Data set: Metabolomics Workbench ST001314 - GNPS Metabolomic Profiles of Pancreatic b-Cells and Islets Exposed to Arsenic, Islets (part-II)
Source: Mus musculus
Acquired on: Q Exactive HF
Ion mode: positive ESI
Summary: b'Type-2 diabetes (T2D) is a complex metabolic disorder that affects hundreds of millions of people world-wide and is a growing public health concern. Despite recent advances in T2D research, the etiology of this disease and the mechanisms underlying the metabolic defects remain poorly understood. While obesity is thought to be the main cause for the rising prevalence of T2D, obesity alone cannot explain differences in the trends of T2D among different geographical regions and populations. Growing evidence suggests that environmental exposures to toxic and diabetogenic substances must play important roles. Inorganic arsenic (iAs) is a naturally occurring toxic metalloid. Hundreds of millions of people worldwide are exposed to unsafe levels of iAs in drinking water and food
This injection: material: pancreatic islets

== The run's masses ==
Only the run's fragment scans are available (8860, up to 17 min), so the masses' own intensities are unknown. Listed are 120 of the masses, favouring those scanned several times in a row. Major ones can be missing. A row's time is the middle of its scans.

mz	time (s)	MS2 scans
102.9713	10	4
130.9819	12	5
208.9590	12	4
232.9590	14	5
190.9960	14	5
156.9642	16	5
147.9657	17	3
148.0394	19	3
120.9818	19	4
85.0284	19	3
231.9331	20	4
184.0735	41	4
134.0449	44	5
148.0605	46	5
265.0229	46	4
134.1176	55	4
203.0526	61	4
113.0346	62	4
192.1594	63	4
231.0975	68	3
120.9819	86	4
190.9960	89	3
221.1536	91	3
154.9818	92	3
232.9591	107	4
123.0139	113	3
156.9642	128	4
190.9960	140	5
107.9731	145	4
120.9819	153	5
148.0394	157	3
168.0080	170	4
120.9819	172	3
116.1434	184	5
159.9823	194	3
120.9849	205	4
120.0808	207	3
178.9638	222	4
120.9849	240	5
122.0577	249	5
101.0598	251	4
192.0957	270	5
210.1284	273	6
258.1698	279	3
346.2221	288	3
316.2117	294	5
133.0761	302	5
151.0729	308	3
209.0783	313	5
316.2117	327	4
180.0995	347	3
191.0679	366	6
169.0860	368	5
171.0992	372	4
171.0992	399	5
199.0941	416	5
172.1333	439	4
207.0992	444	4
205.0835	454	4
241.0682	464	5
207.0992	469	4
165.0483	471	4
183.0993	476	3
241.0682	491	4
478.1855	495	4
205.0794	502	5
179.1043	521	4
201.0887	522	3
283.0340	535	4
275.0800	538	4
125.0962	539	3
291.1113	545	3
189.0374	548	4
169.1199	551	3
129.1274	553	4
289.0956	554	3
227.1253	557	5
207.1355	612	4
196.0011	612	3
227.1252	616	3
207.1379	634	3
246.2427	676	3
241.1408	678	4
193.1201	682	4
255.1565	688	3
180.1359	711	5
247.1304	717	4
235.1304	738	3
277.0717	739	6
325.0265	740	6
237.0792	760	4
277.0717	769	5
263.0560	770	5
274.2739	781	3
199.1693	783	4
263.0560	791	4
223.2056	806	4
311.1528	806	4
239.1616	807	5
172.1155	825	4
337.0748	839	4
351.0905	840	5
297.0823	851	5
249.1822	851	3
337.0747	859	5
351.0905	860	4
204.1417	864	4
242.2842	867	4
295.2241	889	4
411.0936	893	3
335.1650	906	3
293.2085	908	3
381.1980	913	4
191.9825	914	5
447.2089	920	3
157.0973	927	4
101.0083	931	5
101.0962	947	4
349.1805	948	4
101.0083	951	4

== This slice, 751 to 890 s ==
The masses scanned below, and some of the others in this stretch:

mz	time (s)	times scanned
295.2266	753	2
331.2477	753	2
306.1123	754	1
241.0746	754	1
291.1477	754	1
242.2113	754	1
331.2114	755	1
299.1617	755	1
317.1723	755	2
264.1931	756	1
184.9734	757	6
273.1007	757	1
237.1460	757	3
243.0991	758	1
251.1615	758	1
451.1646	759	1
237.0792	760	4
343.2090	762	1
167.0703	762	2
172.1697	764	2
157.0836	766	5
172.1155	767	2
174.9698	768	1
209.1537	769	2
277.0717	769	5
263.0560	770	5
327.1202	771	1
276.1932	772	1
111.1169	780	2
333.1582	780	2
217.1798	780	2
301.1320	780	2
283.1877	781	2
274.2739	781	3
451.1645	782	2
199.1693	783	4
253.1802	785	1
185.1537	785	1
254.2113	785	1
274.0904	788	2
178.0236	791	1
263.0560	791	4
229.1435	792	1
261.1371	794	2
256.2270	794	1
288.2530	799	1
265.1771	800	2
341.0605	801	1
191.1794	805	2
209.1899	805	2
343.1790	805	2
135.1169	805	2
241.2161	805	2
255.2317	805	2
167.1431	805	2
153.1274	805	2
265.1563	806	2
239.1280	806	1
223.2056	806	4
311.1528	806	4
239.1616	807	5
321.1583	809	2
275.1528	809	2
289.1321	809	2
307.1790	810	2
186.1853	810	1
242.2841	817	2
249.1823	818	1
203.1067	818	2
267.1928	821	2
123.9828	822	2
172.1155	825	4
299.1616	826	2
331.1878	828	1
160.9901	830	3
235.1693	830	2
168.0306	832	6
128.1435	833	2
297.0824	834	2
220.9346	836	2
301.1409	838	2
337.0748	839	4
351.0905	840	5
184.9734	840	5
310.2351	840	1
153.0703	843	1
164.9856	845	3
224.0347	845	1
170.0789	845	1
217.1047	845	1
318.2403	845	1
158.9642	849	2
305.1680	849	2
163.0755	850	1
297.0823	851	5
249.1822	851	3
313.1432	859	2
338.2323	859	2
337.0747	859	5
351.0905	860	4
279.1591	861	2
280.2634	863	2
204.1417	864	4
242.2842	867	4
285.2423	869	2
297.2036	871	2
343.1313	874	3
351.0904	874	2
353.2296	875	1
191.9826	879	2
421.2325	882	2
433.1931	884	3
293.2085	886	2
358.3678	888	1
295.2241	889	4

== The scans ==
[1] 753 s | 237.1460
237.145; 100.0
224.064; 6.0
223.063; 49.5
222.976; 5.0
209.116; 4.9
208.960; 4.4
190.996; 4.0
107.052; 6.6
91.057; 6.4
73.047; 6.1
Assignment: Likely siloxane background ion.

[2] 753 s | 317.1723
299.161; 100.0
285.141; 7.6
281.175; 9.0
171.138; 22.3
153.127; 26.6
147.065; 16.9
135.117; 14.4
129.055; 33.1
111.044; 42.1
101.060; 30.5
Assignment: C17H26NaO4+; most likely C17H26O4 as [M+Na]+. No structure assigned. This ion alone may not settle the call.
Fragment ions:
  101.060 C5H9O2+
  111.044 C6H7O2+
  129.055 C6H9O3+
  135.117 C10H15+
  147.065 C6H11O4+
  153.127 C10H17O+
  171.138 C10H19O2+
  281.175 C16H25O4+
  299.161 C17H24NaO3+

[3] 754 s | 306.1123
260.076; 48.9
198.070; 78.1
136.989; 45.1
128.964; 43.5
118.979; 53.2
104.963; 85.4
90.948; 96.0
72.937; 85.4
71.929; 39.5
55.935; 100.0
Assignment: Reads as iron adduct ion (FeC12H26O5+).

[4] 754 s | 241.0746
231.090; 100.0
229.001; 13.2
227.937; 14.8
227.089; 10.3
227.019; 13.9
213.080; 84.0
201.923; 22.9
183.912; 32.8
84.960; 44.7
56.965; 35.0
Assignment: Reads as calcium adduct ion (CaC10H17O4+).

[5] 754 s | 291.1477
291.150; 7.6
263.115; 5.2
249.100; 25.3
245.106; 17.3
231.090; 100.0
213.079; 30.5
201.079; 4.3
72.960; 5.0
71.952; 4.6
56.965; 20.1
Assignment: Neutral losses: C3H6 to 249.100, C2H6O to 245.106.

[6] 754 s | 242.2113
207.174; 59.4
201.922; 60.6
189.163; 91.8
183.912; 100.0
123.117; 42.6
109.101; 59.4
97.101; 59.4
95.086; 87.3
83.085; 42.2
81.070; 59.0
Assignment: Composition C14H28NO2+; not identified further.
Fragment ions:
  81.070 C6H9+
  83.085 C6H11+
  95.086 C7H11+
  97.101 C7H13+
  109.101 C8H13+
  123.117 C9H15+
  189.163 C14H21+
  207.174 C14H23O+

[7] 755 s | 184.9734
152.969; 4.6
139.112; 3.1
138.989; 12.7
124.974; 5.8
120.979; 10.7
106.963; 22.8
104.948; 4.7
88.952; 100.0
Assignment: Likely inorganic or metal-containing ion.

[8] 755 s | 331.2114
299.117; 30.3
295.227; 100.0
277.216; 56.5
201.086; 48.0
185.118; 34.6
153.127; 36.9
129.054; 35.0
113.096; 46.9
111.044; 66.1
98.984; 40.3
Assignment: Unassigned.

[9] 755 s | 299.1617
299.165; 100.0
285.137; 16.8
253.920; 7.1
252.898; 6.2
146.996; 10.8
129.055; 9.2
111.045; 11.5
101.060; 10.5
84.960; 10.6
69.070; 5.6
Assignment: Not annotated.

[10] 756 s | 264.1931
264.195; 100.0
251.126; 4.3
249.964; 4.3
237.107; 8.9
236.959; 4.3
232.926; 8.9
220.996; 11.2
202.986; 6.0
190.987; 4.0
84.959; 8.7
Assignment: Composition C14H27NNaO2+; not identified further. This ion alone may not settle the call.

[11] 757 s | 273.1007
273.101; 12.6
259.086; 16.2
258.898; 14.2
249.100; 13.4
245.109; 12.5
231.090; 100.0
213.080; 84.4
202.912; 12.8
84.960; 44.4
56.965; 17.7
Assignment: Reads as calcium adduct ion (CaC11H21O5+).

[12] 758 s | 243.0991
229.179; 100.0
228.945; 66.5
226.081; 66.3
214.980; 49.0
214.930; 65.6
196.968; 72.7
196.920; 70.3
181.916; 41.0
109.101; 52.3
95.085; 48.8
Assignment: No annotation.

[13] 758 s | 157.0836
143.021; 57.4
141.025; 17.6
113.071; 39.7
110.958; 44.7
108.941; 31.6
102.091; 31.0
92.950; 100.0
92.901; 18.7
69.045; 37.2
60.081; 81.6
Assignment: Best ion formula, uncertain: C6H14NaO3+. The call may need more than this one scan.

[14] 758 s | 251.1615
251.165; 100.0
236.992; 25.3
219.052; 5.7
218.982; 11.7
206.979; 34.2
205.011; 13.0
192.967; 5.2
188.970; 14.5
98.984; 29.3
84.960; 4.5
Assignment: Not annotated.

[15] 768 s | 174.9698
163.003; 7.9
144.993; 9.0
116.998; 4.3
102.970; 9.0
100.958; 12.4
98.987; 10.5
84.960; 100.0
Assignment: Likely inorganic or metal-containing ion.

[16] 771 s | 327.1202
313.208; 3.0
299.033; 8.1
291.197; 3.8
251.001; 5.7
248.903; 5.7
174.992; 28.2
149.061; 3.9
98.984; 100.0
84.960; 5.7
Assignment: Composition C14H24KO6+; not identified further. This ion alone may not settle the call.
Fragment ions:
  98.984 C2H4KO2+

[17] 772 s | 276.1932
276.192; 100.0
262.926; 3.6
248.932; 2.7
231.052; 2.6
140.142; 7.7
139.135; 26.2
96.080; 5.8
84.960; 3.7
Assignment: Composition C15H27NNaO2+; not identified further. This ion alone may not settle the call.
Fragment ions:
  96.080 C6H10N+
  276.192 C15H27NNaO2+ precursor

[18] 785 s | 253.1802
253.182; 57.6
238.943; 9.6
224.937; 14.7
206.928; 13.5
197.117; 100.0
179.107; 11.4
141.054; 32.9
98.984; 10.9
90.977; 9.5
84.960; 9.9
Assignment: Ranked ion formulas (unconfirmed): C15H25O3+ 0.56. Assuming C15H25O3+: assigned product ions: 197.117 C11H17O3+, 179.107 C11H15O2+, 141.054 C7H9O3+. Neutral losses: C4H8 to 197.117.

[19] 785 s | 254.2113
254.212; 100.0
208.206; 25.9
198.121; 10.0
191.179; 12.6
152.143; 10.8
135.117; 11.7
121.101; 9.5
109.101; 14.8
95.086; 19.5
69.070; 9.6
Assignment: Composition C15H28NO2+; not identified further.
Fragment ions:
  69.070 C5H9+
  95.086 C7H11+
  109.101 C8H13+
  121.101 C9H13+
  135.117 C10H15+
  152.143 C10H18N+
  191.179 C14H23+
  208.206 C14H26N+
  254.212 C15H28NO2+ precursor

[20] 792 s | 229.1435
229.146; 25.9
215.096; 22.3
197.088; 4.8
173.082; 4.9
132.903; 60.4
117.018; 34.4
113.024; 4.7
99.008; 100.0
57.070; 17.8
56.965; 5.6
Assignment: C12H21O4+; most likely C12H20O4 as [M+H]+. No structure assigned. Likely class: Fatty Acyls.
Candidates for C12H20O4 [M+H]+, with the chance of each:
  Dibutyl maleate, CCCCOC(=O)C=CC(=O)OCCCC, p=26%
  bis(2-methylpropyl) (E)-but-2-enedioate, CC(C)COC(=O)C=CC(=O)OCC(C)C, p=16%
  bis(2-methylpropyl) 2-methylidenepropanedioate, C=C(C(=O)OCC(C)C)C(=O)OCC(C)C, p=6%
  not listed, p=52%
Fragment ions:
  57.070 C4H9+
  99.008 C4H3O3+
  113.024 C5H5O3+
  117.018 C4H5O4+

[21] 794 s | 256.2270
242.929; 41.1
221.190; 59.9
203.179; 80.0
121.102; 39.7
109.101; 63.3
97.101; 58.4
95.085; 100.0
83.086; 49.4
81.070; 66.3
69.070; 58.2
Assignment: Composition C15H30NO2+; not identified further.
Fragment ions:
  69.070 C5H9+
  81.070 C6H9+
  83.086 C6H11+
  95.085 C7H11+
  97.101 C7H13+
  109.101 C8H13+
  121.102 C9H13+
  203.179 C15H23+
  221.190 C15H25O+

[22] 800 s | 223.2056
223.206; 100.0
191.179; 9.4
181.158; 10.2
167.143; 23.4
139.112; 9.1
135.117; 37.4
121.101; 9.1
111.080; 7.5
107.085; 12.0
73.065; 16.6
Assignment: Composition C15H27O+; not identified further.
Fragment ions:
  73.065 C4H9O+
  107.085 C8H11+
  111.080 C7H11O+
  121.101 C9H13+
  135.117 C10H15+
  139.112 C9H15O+
  167.143 C11H19O+
  181.158 C12H21O+
  191.179 C14H23+
  223.206 C15H27O+ precursor

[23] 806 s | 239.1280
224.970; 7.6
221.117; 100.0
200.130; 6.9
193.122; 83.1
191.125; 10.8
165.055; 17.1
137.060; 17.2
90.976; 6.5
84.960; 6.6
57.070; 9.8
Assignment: C13H19O4+; most likely C13H18O4 as [M+H]+. No structure assigned.
Fragment ions:
  57.070 C4H9+
  137.060 C8H9O2+
  165.055 C9H9O3+
  193.122 C12H17O2+
  221.117 C13H17O3+

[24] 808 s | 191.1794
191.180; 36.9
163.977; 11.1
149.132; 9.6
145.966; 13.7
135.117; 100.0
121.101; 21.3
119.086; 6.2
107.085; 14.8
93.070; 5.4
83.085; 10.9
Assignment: Composition C14H23+; not identified further.
Candidates for C14H24O [M+H-H2O]+, with the chance of each:
  CC(C)=CC1(O)C2(C)CCC(C2)C1(C)C, p=4%
  2-methyl-4-(2,6,6-trimethylcyclohexen-1-yl)but-3-en-2-ol, CC1=C(C=CC(C)(C)O)C(C)(C)CCC1, p=4%
  1,2,3,3,5,6-hexamethylbicyclo[2.2.2]oct-5-en-2-ol, CC1=C(C)C2(C)CCC1C(C)(C)C2(C)O, p=3%
  not listed, p=89%
Fragment ions:
  83.085 C6H11+
  93.070 C7H9+
  107.085 C8H11+
  119.086 C9H11+
  121.101 C9H13+
  135.117 C10H15+
  149.132 C11H17+
  191.180 C14H23+ precursor

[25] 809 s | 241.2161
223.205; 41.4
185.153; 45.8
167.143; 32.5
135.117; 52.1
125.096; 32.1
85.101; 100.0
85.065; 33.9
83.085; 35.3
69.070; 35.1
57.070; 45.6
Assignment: C15H29O2+; most likely C15H28O2 as [M+H]+. No structure assigned.
Fragment ions:
  57.070 C4H9+
  69.070 C5H9+
  83.085 C6H11+
  85.065 C5H9O+
  85.101 C6H13+
  125.096 C8H13O+
  167.143 C11H19O+
  185.153 C11H21O2+
  223.205 C15H27O+

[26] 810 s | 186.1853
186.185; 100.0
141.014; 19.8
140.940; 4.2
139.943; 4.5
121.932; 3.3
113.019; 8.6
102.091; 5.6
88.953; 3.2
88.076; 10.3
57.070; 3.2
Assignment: C11H24NO+; most likely C11H23NO as [M+H]+. No structure assigned.

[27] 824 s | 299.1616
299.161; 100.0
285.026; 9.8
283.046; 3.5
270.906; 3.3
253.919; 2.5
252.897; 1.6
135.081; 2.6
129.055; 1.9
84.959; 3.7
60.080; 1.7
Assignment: Composition C17H24NaO3+; not identified further. This ion alone may not settle the call.

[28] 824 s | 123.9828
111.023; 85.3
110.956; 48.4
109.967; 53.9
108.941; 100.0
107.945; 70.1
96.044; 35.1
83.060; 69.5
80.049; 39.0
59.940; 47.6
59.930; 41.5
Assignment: No annotation.

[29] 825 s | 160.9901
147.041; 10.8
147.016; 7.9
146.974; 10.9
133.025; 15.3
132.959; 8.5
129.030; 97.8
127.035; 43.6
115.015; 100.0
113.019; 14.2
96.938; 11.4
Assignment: Reads as magnesium adduct ion (MgC7H5OS+).

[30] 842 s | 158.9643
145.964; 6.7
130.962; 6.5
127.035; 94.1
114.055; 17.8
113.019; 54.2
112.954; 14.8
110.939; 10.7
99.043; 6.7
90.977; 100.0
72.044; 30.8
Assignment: Unknown.

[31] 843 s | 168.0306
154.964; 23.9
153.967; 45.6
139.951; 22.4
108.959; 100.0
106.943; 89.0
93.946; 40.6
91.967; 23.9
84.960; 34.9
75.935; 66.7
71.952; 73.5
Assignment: Likely inorganic or metal-containing ion.

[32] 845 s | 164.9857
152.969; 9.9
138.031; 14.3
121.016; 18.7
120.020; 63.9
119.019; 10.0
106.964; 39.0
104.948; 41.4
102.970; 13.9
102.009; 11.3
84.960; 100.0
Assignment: Likely inorganic or metal-containing ion.

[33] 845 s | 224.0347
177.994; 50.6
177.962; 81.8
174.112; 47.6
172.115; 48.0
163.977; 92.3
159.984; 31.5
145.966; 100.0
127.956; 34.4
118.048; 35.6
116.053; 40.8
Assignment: Likely inorganic or metal-containing ion.

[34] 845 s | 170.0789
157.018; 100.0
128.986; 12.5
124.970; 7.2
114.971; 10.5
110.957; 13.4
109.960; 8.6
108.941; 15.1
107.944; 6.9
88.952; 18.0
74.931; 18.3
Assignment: Best ion formula, uncertain: C6H13NNaO3+. This ion alone may not settle the call. Some main peaks are unassigned, so the spectrum may be mixed.

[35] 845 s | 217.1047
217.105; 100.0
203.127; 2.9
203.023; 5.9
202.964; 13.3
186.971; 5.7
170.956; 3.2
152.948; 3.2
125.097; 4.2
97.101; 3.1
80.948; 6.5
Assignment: Unknown.

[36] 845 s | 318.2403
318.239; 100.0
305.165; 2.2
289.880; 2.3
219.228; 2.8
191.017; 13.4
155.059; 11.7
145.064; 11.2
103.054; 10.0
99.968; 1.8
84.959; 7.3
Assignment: Composition C18H33NNaO2+; not identified further. This ion alone may not settle the call.

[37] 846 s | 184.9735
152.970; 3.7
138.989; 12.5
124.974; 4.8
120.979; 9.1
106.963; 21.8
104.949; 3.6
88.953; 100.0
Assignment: Likely inorganic or metal-containing ion.

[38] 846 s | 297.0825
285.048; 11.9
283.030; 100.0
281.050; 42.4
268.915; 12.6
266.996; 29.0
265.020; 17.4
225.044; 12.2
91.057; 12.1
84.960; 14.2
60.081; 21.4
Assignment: Not annotated.

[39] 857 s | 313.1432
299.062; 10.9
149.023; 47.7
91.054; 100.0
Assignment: [M+H]+ of C19H20O4: Benzyl butyl phthalate, CCCCOC(=O)c1ccccc1C(=O)OCc1ccccc1, or an isomer much like it. Likely class: Benzene and substituted derivatives.
Fragment ions:
  91.054 C7H7+
  149.023 C8H5O3+

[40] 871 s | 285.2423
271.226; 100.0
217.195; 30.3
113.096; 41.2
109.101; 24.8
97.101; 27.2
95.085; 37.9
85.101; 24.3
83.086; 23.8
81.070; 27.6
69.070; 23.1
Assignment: C17H33O3+; most likely C17H32O3 as [M+H]+. No structure assigned.
Candidates for C17H32O3 [M+H]+, with the chance of each:
  methyl 12-oxohexadecanoate, CCCCC(=O)CCCCCCCCCCC(=O)OC, p=10%
  methyl 11-oxohexadecanoate, CCCCCC(=O)CCCCCCCCCC(=O)OC, p=3%
  not listed, p=87%
Fragment ions:
  69.070 C5H9+
  81.070 C6H9+
  83.086 C6H11+
  85.101 C6H13+
  95.085 C7H11+
  97.101 C7H13+
  109.101 C8H13+
  113.096 C7H13O+
  217.195 C16H25+
  271.226 C16H31O3+

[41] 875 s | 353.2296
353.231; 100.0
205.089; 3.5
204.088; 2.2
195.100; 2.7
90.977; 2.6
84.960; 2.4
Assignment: Best ion formula, uncertain: C18H34NaO5+. This ion alone may not settle the call.

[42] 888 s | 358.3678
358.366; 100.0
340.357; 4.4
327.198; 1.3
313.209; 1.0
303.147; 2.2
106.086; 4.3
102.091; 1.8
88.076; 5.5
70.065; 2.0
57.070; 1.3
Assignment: Composition C22H48NO2+; not identified further.
Fragment ions:
  57.070 C4H9+
  340.357 C22H46NO+
  358.366 C22H48NO2+ precursor

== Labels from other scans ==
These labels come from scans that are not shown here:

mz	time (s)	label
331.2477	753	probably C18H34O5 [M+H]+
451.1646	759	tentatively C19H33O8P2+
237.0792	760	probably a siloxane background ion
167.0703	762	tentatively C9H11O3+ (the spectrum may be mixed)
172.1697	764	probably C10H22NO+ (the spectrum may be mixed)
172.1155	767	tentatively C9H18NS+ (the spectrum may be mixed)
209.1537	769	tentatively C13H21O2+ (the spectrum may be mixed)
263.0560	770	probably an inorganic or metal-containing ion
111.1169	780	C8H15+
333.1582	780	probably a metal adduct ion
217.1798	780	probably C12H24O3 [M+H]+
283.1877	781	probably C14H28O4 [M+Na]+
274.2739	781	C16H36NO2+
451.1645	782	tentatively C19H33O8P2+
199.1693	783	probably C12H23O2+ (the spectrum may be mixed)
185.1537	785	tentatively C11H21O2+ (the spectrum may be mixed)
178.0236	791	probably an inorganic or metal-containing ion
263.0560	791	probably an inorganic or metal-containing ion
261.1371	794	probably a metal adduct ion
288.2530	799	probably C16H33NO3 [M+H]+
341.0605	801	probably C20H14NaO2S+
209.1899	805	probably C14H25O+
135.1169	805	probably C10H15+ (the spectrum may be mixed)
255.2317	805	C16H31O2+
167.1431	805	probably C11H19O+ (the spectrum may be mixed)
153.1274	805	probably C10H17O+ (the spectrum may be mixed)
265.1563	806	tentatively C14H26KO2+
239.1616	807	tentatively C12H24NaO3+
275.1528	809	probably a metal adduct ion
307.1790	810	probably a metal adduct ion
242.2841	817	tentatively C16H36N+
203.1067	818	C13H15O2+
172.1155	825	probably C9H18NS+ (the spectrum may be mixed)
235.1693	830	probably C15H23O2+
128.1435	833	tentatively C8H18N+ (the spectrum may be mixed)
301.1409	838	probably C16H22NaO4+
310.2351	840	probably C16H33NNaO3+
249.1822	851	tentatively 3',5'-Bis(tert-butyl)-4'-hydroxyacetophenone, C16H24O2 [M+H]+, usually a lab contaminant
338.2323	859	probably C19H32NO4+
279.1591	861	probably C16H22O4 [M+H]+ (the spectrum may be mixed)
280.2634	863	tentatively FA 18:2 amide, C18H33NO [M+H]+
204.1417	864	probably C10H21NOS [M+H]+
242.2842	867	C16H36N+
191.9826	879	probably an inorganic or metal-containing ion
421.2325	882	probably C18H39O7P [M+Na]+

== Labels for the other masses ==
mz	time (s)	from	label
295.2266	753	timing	probably [M+H-2H2O]+ of the molecule that gives 331.2477 (C18H34O5)
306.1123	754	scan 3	probably an iron adduct ion
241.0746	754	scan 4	probably a calcium adduct ion
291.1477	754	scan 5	unknown
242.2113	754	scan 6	C14H28NO2+
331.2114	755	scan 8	unknown
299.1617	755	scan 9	unknown
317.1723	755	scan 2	probably C17H26O4 [M+Na]+
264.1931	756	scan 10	probably C14H27NNaO2+
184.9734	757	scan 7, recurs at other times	probably an inorganic or metal-containing ion (perhaps background, or a peak's tail)
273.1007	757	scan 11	probably a calcium adduct ion
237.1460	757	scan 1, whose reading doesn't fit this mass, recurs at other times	unknown (perhaps background, or a peak's tail)
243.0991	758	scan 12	unknown
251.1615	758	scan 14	unknown
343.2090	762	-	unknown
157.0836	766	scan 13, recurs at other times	tentatively C6H14NaO3+ (perhaps background, or a peak's tail)
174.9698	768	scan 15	probably an inorganic or metal-containing ion
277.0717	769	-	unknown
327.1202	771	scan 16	probably C14H24KO6+
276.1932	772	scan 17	probably C15H27NNaO2+
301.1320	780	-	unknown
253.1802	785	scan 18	unknown
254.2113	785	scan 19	C15H28NO2+
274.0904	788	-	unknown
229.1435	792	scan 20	probably C12H20O4 [M+H]+
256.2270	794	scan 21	C15H30NO2+
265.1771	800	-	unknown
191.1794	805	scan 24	C14H23+
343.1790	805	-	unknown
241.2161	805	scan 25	probably C15H28O2 [M+H]+
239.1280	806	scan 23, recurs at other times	probably C13H18O4 [M+H]+ (perhaps background, or a peak's tail)
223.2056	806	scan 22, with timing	probably [M+H-H2O]+ of the molecule that gives 241.2161 (C15H28O2)
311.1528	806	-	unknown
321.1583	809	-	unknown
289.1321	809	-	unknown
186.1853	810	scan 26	probably C11H23NO [M+H]+
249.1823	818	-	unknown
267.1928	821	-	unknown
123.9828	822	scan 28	unknown
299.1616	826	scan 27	probably C17H24NaO3+
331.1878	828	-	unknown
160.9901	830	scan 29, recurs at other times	probably a magnesium adduct ion (perhaps background, or a peak's tail)
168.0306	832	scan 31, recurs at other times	probably an inorganic or metal-containing ion (perhaps background, or a peak's tail)
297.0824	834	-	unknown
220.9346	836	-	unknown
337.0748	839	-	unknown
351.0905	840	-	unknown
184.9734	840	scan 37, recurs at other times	probably an inorganic or metal-containing ion (perhaps background, or a peak's tail)
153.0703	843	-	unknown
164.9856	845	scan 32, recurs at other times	probably an inorganic or metal-containing ion (perhaps background, or a peak's tail)
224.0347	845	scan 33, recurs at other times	probably an inorganic or metal-containing ion (perhaps background, or a peak's tail)
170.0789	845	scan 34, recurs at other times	tentatively C6H13NNaO3+ (the spectrum may be mixed) (perhaps background, or a peak's tail)
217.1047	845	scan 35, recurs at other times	unknown (perhaps background, or a peak's tail)
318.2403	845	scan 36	probably C18H33NNaO2+
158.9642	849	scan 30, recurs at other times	unknown (perhaps background, or a peak's tail)
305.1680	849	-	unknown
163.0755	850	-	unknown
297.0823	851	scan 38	unknown
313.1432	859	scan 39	Benzyl butyl phthalate or an isomer, C19H20O4 [M+H]+, usually a lab contaminant
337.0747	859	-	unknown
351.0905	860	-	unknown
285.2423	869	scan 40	probably C17H32O3 [M+H]+
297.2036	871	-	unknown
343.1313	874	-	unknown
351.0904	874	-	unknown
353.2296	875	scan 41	tentatively C18H34NaO5+
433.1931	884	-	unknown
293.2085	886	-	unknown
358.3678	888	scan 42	C22H48NO2+
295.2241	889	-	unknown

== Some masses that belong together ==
- At 753 s, 2 masses probably come from one molecule, C18H34O5: 331.2477 [M+H]+ and 295.2266 [M+H-2H2O]+.
- At 805 s, 2 masses probably come from one molecule, C15H28O2: 241.2161 [M+H]+ and 223.2056 [M+H-H2O]+.